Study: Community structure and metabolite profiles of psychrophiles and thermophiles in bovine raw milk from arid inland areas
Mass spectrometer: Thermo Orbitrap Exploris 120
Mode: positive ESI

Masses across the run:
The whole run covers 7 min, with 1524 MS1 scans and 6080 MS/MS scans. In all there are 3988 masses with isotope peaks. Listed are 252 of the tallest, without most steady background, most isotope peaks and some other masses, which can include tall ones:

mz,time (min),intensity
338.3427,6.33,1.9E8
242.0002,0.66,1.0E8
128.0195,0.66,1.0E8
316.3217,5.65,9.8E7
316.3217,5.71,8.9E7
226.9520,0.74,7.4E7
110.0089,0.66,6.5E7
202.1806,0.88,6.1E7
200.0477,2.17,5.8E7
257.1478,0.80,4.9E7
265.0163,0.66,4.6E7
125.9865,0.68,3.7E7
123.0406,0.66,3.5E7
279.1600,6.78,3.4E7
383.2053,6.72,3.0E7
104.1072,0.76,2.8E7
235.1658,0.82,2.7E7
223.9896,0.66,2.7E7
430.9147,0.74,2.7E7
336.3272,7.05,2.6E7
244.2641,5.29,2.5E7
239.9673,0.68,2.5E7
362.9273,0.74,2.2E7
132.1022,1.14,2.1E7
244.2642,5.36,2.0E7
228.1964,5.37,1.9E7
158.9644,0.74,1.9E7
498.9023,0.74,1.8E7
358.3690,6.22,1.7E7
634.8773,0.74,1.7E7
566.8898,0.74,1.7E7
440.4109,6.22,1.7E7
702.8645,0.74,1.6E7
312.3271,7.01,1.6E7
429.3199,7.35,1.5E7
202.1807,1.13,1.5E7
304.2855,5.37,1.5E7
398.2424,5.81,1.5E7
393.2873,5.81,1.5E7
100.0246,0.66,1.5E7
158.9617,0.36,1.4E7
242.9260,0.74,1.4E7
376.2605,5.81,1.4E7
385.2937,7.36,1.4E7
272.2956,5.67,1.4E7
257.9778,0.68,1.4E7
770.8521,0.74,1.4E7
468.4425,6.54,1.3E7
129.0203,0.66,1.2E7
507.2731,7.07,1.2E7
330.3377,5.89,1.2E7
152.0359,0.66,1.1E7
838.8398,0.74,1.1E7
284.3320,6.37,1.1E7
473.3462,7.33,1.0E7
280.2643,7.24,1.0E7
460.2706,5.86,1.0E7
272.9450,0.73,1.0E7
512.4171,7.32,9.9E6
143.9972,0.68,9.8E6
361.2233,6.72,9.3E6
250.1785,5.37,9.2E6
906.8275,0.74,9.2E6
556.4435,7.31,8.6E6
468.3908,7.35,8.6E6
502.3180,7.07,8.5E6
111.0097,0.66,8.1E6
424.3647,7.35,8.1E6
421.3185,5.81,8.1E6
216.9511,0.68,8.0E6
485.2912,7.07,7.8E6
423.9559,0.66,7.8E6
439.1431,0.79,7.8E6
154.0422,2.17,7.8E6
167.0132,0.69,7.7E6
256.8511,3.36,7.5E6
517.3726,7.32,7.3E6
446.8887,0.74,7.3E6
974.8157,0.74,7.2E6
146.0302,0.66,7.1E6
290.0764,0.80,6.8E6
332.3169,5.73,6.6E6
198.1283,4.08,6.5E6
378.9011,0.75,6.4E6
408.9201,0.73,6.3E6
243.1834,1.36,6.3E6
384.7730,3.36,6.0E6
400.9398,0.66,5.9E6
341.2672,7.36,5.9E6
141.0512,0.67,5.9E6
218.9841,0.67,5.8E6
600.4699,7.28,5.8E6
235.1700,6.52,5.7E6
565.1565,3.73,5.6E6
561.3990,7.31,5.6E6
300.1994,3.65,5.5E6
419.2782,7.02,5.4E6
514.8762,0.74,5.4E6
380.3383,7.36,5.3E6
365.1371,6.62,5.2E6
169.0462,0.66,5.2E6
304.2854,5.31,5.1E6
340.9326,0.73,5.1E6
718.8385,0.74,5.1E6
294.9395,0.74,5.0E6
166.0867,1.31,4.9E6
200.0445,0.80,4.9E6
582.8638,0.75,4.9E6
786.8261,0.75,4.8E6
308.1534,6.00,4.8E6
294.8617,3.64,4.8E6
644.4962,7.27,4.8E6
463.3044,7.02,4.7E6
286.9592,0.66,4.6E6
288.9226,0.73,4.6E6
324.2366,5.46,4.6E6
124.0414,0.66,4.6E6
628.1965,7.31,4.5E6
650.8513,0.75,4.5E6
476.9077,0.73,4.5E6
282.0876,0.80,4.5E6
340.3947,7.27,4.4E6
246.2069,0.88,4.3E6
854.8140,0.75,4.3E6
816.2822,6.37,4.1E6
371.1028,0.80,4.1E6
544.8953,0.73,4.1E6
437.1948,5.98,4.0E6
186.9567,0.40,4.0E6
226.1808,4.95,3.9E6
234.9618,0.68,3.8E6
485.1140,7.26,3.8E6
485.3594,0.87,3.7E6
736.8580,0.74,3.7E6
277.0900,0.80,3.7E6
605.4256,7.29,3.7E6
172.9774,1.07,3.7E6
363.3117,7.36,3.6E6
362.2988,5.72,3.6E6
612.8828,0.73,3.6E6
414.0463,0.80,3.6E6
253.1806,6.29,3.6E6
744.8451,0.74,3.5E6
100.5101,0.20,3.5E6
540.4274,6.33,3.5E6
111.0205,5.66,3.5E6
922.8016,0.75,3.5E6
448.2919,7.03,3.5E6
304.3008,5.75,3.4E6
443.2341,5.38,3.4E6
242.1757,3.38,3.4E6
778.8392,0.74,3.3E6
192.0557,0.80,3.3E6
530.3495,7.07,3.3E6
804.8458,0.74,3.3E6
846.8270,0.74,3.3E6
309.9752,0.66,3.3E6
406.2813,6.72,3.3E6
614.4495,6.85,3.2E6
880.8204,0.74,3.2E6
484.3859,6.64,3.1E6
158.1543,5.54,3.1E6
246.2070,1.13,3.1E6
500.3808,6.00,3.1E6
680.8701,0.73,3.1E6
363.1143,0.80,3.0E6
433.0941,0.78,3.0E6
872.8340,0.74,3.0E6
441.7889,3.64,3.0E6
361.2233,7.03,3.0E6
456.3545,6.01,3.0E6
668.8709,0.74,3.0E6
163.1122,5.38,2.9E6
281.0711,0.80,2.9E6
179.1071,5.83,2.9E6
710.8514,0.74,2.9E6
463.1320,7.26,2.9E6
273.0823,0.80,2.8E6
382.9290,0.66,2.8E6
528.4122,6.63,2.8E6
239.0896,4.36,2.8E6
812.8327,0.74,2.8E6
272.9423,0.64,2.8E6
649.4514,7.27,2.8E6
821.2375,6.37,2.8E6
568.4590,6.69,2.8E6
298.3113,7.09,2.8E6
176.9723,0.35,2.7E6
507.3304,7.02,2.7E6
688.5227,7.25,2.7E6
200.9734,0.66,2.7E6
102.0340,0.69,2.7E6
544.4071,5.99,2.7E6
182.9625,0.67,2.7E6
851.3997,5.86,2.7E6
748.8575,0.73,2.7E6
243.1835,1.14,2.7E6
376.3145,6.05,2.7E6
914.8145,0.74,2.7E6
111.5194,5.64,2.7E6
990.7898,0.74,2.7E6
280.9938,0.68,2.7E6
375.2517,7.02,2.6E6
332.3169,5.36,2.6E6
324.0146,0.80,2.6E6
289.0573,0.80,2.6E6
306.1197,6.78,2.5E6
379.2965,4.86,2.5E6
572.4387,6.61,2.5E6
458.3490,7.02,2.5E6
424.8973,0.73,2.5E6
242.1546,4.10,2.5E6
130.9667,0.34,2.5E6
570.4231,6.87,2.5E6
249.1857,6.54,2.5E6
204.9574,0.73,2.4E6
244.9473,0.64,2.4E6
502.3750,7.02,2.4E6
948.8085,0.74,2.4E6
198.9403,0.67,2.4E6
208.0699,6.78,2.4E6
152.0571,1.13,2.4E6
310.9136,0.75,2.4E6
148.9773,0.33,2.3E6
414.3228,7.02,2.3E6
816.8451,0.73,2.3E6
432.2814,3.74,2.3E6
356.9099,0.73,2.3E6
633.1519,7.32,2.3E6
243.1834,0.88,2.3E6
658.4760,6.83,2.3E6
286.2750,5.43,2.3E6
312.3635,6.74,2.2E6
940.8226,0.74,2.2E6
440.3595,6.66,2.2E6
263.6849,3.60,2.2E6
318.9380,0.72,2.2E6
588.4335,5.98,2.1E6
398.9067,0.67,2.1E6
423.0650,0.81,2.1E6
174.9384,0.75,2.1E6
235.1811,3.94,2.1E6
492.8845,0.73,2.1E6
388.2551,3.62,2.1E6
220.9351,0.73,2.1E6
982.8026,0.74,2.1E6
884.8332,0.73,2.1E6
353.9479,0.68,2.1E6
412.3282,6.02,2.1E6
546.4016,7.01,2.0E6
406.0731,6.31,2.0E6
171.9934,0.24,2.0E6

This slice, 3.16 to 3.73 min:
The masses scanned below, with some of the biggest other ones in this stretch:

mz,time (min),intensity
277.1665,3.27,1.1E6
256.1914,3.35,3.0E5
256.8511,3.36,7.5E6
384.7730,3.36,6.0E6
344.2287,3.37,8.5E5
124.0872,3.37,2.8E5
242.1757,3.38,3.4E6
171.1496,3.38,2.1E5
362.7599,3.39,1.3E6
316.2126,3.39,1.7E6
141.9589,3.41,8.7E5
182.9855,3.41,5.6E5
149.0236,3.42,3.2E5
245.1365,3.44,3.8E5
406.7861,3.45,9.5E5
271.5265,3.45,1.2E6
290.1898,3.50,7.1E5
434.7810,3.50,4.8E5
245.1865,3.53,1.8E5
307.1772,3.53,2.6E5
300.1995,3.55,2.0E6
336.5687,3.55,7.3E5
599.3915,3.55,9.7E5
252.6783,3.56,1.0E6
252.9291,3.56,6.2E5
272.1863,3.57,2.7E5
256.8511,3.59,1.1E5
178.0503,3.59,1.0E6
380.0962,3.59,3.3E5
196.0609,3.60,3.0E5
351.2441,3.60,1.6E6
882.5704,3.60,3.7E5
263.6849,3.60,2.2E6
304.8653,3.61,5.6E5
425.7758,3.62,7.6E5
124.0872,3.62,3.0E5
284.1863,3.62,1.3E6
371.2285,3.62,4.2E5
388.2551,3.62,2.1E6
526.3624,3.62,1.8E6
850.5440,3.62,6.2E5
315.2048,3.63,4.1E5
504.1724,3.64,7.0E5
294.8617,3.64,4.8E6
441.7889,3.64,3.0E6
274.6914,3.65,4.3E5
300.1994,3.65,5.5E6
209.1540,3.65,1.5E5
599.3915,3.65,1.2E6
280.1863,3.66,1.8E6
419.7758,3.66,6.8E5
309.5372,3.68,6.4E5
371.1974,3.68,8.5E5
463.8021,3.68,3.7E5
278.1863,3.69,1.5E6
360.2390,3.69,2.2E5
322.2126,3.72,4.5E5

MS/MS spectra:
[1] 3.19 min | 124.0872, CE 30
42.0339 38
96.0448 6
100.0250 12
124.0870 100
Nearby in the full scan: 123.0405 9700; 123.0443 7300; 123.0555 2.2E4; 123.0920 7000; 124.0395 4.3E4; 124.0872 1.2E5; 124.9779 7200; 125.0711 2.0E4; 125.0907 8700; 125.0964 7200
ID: Composition C6H10N3+; not identified further.
Assigned peaks: 42.0339 C2H4N+ (loss of C4H6N2); 124.0870 C6H10N3+ (precursor)

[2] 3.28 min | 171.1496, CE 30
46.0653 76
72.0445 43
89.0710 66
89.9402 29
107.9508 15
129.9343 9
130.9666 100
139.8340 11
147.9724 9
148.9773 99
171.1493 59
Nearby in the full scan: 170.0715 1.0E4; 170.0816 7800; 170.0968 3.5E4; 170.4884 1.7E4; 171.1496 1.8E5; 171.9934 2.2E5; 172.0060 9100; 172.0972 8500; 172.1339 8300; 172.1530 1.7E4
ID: Ion formula probably C9H19N2O+.

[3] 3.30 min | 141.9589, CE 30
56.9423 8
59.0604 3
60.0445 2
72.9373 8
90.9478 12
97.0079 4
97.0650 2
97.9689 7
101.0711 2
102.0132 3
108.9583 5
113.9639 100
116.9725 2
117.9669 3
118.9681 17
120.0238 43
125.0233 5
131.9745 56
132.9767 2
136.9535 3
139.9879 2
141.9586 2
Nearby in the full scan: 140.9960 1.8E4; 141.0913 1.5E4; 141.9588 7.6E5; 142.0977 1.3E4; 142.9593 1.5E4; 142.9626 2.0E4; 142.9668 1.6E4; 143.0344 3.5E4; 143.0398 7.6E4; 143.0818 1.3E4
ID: Likely inorganic or metal-containing ion.

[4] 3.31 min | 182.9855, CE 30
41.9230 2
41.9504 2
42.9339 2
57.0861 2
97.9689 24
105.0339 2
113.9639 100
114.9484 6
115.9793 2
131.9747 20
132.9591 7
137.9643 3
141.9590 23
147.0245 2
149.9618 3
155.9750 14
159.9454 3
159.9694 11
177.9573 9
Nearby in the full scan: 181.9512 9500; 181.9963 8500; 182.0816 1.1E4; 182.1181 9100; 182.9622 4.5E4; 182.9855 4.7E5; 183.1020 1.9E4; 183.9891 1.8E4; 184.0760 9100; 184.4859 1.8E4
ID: Likely inorganic or metal-containing ion.

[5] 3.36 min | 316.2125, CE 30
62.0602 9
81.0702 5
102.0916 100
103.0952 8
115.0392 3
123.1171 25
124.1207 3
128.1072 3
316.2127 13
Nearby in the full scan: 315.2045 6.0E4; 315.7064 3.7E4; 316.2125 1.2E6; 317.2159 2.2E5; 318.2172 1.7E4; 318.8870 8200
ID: C16H30NO5+; most likely C16H29NO5 as [M+H]+. No structure assigned. Likely class: Fatty Acyls.
Assigned peaks: 62.0602 C2H8NO+; 81.0702 C6H9+; 102.0916 C5H12NO+; 123.1171 C9H15+; 316.2127 C16H30NO5+ (precursor)
Possible structures for C16H29NO5 [M+H]+ (probability): COC(=O)CCC(=O)OCCN1C(C)(C)CC(O)CC1(C)C 0.11; CC1(C)CC(OC(=O)CCCC(=O)O)CC(C)(C)N1CCO (in silico) 0.03; COC(=O)CCC(=O)OC1CC(C)(C)N(CCO)C(C)(C)C1 (in silico) 0.03; none of these 0.83

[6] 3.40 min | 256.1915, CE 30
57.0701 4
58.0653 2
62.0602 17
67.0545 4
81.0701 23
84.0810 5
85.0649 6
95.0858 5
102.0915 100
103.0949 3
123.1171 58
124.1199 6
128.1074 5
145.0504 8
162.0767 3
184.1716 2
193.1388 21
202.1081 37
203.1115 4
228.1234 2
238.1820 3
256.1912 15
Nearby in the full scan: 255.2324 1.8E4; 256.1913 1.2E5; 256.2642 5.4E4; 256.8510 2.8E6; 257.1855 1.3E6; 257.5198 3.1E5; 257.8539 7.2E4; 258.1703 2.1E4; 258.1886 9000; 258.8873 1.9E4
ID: Composition C14H26NO3+; not identified further.
Assigned peaks: 57.0701 C4H9+; 62.0602 C2H8NO+; 81.0701 C6H9+; 84.0810 C5H10N+; 85.0649 C5H9O+; 95.0858 C7H11+; 102.0915 C5H12NO+; 123.1171 C9H15+; 128.1074 C7H14NO+; 256.1912 C14H26NO3+ (precursor)

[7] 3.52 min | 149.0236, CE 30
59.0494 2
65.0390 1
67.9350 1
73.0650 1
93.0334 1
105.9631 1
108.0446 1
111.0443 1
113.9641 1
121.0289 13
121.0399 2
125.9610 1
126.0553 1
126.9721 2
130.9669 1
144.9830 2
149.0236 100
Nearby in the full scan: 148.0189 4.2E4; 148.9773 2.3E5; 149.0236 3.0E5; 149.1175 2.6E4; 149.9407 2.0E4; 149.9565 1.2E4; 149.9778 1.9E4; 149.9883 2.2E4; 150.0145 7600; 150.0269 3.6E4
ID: Composition C8H5O3+; not identified further. May be an in-source fragment.
Assigned peaks: 65.0390 C5H5+ (loss of C3O3); 93.0334 C6H5O+ (loss of C2O2); 121.0289 C7H5O2+ (loss of CO); 149.0236 C8H5O3+ (precursor)

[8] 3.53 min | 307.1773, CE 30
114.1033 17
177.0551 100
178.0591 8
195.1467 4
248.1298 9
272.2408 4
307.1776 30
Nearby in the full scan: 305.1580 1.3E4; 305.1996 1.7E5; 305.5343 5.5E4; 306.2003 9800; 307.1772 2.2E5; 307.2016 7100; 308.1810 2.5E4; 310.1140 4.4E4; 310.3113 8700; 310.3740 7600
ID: C15H23N4O3+; most likely C15H22N4O3 as [M+H]+. No structure assigned. Likely class: Cinnamic acids and derivatives.
Assigned peaks: 114.1033 C5H12N3+; 177.0551 C10H9O3+; 307.1776 C15H23N4O3+ (precursor)

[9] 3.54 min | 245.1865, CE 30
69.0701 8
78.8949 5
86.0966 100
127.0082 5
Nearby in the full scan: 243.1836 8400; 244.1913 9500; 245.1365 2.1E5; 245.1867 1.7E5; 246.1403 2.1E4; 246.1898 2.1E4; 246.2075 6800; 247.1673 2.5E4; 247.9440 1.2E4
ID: C12H25N2O3+; most likely C12H24N2O3 as [M+H]+. No structure assigned. Likely class: Carboxylic acids and derivatives. The spectrum may be mixed.
Assigned peaks: 69.0701 C5H9+; 86.0966 C5H12N+
Possible structures for C12H24N2O3 [M+H]+ (probability): H-Leu-Ile-OH, CCC(C)C(NC(=O)C(N)CC(C)C)C(=O)O 0.14; Leucylleucine, CC(C)CC(N)C(=O)NC(CC(C)C)C(=O)O 0.10; none of these 0.76

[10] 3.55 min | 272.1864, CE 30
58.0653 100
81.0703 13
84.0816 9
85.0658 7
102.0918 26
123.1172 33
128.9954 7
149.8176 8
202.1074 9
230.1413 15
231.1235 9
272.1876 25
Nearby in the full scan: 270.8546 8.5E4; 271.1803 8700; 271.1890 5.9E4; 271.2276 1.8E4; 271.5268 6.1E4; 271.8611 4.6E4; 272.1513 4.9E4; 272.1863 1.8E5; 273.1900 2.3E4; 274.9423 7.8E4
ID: C14H26NO4+; most likely C14H25NO4 as [M+H]+. No structure assigned.
Assigned peaks: 58.0653 C3H8N+; 81.0703 C6H9+; 84.0816 C5H10N+; 85.0658 C5H9O+; 102.0918 C5H12NO+; 123.1172 C9H15+; 202.1074 C9H16NO4+ (loss of C5H10); 272.1876 C14H26NO4+ (precursor)
Possible structures for C14H25NO4 [M+H]+ (probability): CC1(C)CC(OC(=O)CCCC(=O)O)CC(C)(C)N1 0.06; COC(=O)CCC(=O)OC1CC(C)(C)NC(C)(C)C1 0.06; none of these 0.88

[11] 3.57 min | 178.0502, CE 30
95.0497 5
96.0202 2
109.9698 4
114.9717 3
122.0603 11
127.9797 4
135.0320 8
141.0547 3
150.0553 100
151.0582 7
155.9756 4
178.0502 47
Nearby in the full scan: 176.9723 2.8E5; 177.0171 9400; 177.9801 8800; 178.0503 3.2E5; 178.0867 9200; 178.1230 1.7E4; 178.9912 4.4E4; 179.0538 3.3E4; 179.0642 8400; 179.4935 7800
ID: C9H8NO3+; most likely C9H7NO3 as [M+H]+. No structure assigned.
Assigned peaks: 95.0497 C6H7O+ (loss of C3HNO2); 122.0603 C7H8NO+ (loss of C2O2); 150.0553 C8H8NO2+ (loss of CO); 178.0502 C9H8NO3+ (precursor)
Possible structures for C9H7NO3 [M+H]+ (probability): 5-Methoxyisatin, COc1ccc2c(c1)C(=O)C(=O)N2 0.18; none of these 0.82

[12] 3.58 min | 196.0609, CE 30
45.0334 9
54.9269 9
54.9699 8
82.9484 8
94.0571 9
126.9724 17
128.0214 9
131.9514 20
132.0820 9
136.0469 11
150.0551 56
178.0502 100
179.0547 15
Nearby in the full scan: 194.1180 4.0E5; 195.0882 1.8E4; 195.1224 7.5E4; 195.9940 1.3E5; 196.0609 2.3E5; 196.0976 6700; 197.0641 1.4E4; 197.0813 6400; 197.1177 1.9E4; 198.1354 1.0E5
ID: Composition C9H10NO4+; not identified further. This ion alone may not settle the call.
Assigned peaks: 45.0334 C2H5O+; 150.0551 C8H8NO2+ (loss of CH2O2); 178.0502 C9H8NO3+ (loss of H2O)

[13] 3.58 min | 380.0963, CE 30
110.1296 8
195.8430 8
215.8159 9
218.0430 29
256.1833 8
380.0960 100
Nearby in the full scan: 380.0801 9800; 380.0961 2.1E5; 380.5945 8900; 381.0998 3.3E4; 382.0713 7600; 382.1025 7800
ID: Ion formula probably C15H19NNaO9+. A better scan would help confirm this.

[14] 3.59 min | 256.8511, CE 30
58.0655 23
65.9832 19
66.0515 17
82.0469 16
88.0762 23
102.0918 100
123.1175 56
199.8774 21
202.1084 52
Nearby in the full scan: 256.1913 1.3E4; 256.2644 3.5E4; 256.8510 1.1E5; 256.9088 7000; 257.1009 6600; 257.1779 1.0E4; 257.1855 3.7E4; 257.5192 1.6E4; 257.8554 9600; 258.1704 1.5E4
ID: No confident match or formula. The spectrum may be mixed.

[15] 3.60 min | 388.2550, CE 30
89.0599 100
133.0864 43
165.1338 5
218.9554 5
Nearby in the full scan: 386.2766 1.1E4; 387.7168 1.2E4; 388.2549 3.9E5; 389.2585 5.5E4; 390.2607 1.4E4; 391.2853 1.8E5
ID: [M+NH4]+ of C16H34O9: Octaethylene glycol, OCCOCCOCCOCCOCCOCCOCCOCCO.
Assigned peaks: 89.0599 C4H9O2+ (*CCOCCO); 133.0864 C6H13O3+ (*CCOCCOCCO)
Possible structures for C16H34O9 [M+NH4]+ (probability): Octaethylene glycol, OCCOCCOCCOCCOCCOCCOCCOCCO 0.90; none of these 0.10

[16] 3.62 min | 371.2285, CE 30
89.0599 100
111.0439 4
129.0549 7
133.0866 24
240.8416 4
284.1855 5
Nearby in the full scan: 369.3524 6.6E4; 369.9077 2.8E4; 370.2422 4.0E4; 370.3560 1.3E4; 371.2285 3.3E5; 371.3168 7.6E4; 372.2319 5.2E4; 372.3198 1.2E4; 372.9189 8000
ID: Elutes with scan 15, and the two masses fit one molecule, C16H34O9, as [M+NH4]+ there and [M+H]+ here. [M+H]+ of C16H34O9, probably Octaethylene glycol, OCCOCCOCCOCCOCCOCCOCCOCCO. Likely class: Organooxygen compounds.
Assigned peaks: 89.0599 C4H9O2+ (*CCOCCO); 129.0549 C6H9O3+; 133.0866 C6H13O3+ (*CCOCCOCCO)
Possible structures for C16H34O9 [M+H]+ (probability): Octaethylene glycol, OCCOCCOCCOCCOCCOCCOCCOCCO 0.78; none of these 0.22

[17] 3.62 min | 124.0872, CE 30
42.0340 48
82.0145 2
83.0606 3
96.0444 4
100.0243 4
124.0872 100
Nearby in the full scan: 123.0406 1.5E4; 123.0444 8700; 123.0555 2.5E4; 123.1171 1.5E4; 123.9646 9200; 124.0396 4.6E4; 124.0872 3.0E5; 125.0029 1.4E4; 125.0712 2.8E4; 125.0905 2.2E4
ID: C6H10N3+; most likely C6H9N3 as [M+H]+. No structure assigned.
Assigned peaks: 42.0340 C2H4N+ (loss of C4H6N2); 83.0606 C4H7N2+ (loss of C2H3N); 124.0872 C6H10N3+ (precursor)
Possible structures for C6H9N3 [M+H]+ (probability): 2,4,6-trimethyl-1,3,5-triazine, Cc1nc(C)nc(C)n1 0.43; 3,3'-Iminobispropanenitrile, N#CCCNCCC#N 0.10; 2,5-dimethylpyrimidin-4-amine, Cc1ncc(C)c(N)n1 0.03; none of these 0.44

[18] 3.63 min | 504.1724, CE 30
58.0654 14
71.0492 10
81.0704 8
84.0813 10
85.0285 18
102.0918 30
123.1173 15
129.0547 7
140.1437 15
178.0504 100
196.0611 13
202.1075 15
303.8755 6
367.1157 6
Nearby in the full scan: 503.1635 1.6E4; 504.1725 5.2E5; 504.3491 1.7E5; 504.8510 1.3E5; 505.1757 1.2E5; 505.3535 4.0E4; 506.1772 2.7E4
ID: Composition C21H30NO13+; not identified further.
Assigned peaks: 58.0654 C3H8N+; 71.0492 C4H7O+; 81.0704 C6H9+; 84.0813 C5H10N+; 85.0285 C4H5O2+; 102.0918 C5H12NO+; 123.1173 C9H15+; 129.0547 C6H9O3+; 140.1437 C9H18N+; 178.0504 C9H8NO3+; 196.0611 C9H10NO4+; 202.1075 C9H16NO4+

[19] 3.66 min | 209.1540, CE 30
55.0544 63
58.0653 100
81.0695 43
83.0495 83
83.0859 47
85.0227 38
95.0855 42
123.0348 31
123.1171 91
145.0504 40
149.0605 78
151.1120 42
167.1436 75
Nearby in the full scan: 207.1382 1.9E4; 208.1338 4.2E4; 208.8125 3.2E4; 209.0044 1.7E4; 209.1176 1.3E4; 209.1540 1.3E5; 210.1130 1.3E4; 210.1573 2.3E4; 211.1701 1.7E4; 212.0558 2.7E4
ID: Composition C13H21O2+; not identified further.
Assigned peaks: 55.0544 C4H7+; 81.0695 C6H9+; 83.0495 C5H7O+; 83.0859 C6H11+; 95.0855 C7H11+; 123.1171 C9H15+ (loss of C4H6O2); 151.1120 C10H15O+ (loss of C3H6O); 167.1436 C11H19O+ (loss of C2H2O)
Possible structures for C13H20O2 [M+H]+ (probability): CC(=O)C=CC12OC1(C)CCCC2(C)C 0.28; C=CCOC(=O)C1C(C=C(C)C)C1(C)C 0.06; 1-(2,4,4-trimethylcyclohex-2-en-1-yl)butane-1,3-dione, CC(=O)CC(=O)C1CCC(C)(C)C=C1C 0.05; none of these 0.61

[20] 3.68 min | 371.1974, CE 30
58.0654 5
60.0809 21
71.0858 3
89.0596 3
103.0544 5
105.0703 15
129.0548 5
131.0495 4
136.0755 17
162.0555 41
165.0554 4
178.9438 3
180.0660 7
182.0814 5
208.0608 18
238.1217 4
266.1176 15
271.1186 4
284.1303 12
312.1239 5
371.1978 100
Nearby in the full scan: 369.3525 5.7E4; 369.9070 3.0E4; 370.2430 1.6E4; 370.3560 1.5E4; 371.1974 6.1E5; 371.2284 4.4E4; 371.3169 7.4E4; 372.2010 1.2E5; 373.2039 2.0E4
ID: Mass differences fit C3H9N to 312.1239. Formula candidates: C21H27N2O4+, score 0.64. Top candidate: [M+H]+ of C21H26N2O4. If C21H27N2O4+: peaks explained: 312.1239 C18H18NO4+, 266.1176 C17H16NO2+, 208.0608 C10H10NO4+, 182.0814 C9H12NO3+, 180.0660 C9H10NO3+, 165.0554 C9H9O3+, 162.0555 C9H8NO2+, 136.0755 C8H10NO+, 131.0495 C9H7O+, 129.0548 C6H9O3+, 105.0703 C8H9+, 103.0544 C8H7+, 71.0858 C5H11+, 60.0809 C3H10N+, 58.0654 C3H8N+.

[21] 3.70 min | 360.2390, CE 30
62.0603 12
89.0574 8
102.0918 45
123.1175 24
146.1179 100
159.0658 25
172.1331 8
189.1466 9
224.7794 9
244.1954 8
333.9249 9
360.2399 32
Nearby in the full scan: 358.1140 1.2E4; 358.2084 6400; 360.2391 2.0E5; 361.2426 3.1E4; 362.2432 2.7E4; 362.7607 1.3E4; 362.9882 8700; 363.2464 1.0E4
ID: C18H34NO6+; most likely C18H33NO6 as [M+H]+. No structure assigned.
Assigned peaks: 62.0603 C2H8NO+; 102.0918 C5H12NO+; 123.1175 C9H15+; 146.1179 C7H16NO2+; 159.0658 C7H11O4+; 172.1331 C9H18NO2+; 360.2399 C18H34NO6+ (precursor)
Possible structures for C18H33NO6 [M+H]+ (probability): COC(=O)CCC(=O)OC1CC(C)(C)N(OCC(C)(C)O)C(C)(C)C1 0.04; CC(C)(O)CON1C(C)(C)CC(OC(=O)CCCC(=O)O)CC1(C)C 0.03; CC1(C)CC(O)CC(C)(C)N1CCOCCOC(=O)CCCC(=O)O (in silico) 0.03; none of these 0.90

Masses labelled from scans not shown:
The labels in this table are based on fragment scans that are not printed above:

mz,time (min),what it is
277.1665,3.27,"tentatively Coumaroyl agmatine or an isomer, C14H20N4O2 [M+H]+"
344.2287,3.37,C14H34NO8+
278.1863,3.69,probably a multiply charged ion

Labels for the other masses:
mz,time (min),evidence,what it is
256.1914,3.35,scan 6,C14H26NO3+
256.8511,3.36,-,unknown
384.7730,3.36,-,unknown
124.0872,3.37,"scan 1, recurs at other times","C6H10N3+ (perhaps background, or a peak's tail)"
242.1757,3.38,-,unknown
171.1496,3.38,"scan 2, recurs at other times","tentatively C9H19N2O+ (perhaps background, or a peak's tail)"
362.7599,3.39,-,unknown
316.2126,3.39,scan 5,probably C16H29NO5 [M+H]+
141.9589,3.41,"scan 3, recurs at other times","probably an inorganic or metal-containing ion (perhaps background, or a peak's tail)"
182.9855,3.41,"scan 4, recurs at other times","probably an inorganic or metal-containing ion (perhaps background, or a peak's tail)"
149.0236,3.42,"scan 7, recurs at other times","C8H5O3+ (perhaps background, or a peak's tail)"
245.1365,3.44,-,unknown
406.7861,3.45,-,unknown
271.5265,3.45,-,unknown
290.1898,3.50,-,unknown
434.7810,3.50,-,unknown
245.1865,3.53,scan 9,probably C12H24N2O3 [M+H]+ (the spectrum may be mixed)
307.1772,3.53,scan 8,probably C15H22N4O3 [M+H]+
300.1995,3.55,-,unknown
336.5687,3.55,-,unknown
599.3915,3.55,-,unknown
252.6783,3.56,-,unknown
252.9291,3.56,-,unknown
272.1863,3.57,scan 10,probably C14H25NO4 [M+H]+
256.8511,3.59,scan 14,unknown
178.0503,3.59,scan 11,probably C9H7NO3 [M+H]+
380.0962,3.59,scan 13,tentatively C15H19NNaO9+
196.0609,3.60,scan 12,probably C9H10NO4+
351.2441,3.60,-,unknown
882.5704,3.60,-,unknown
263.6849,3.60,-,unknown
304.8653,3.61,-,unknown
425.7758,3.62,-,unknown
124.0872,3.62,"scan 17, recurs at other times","probably C6H9N3 [M+H]+ (perhaps background, or a peak's tail)"
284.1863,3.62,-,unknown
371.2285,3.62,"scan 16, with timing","probably [M+H]+ of the molecule that gives 388.2551 (Octaethylene glycol), usually a lab contaminant"
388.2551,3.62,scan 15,"Octaethylene glycol, C16H34O9 [M+NH4]+, usually a lab contaminant"
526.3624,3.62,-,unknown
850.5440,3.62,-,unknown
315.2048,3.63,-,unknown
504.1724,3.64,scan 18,C21H30NO13+
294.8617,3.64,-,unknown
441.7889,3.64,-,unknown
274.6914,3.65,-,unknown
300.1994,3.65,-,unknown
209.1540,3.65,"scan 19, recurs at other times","C13H21O2+ (perhaps background, or a peak's tail)"
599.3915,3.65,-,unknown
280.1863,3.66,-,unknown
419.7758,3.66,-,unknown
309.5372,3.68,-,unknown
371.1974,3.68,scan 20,unknown
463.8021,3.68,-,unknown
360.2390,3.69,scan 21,probably C18H33NO6 [M+H]+
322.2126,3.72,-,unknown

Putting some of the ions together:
- At 3.62 min, 2 masses probably come from one molecule, Octaethylene glycol (C16H34O9), usually a lab contaminant: 388.2551 [M+NH4]+ and 371.2285 [M+H]+.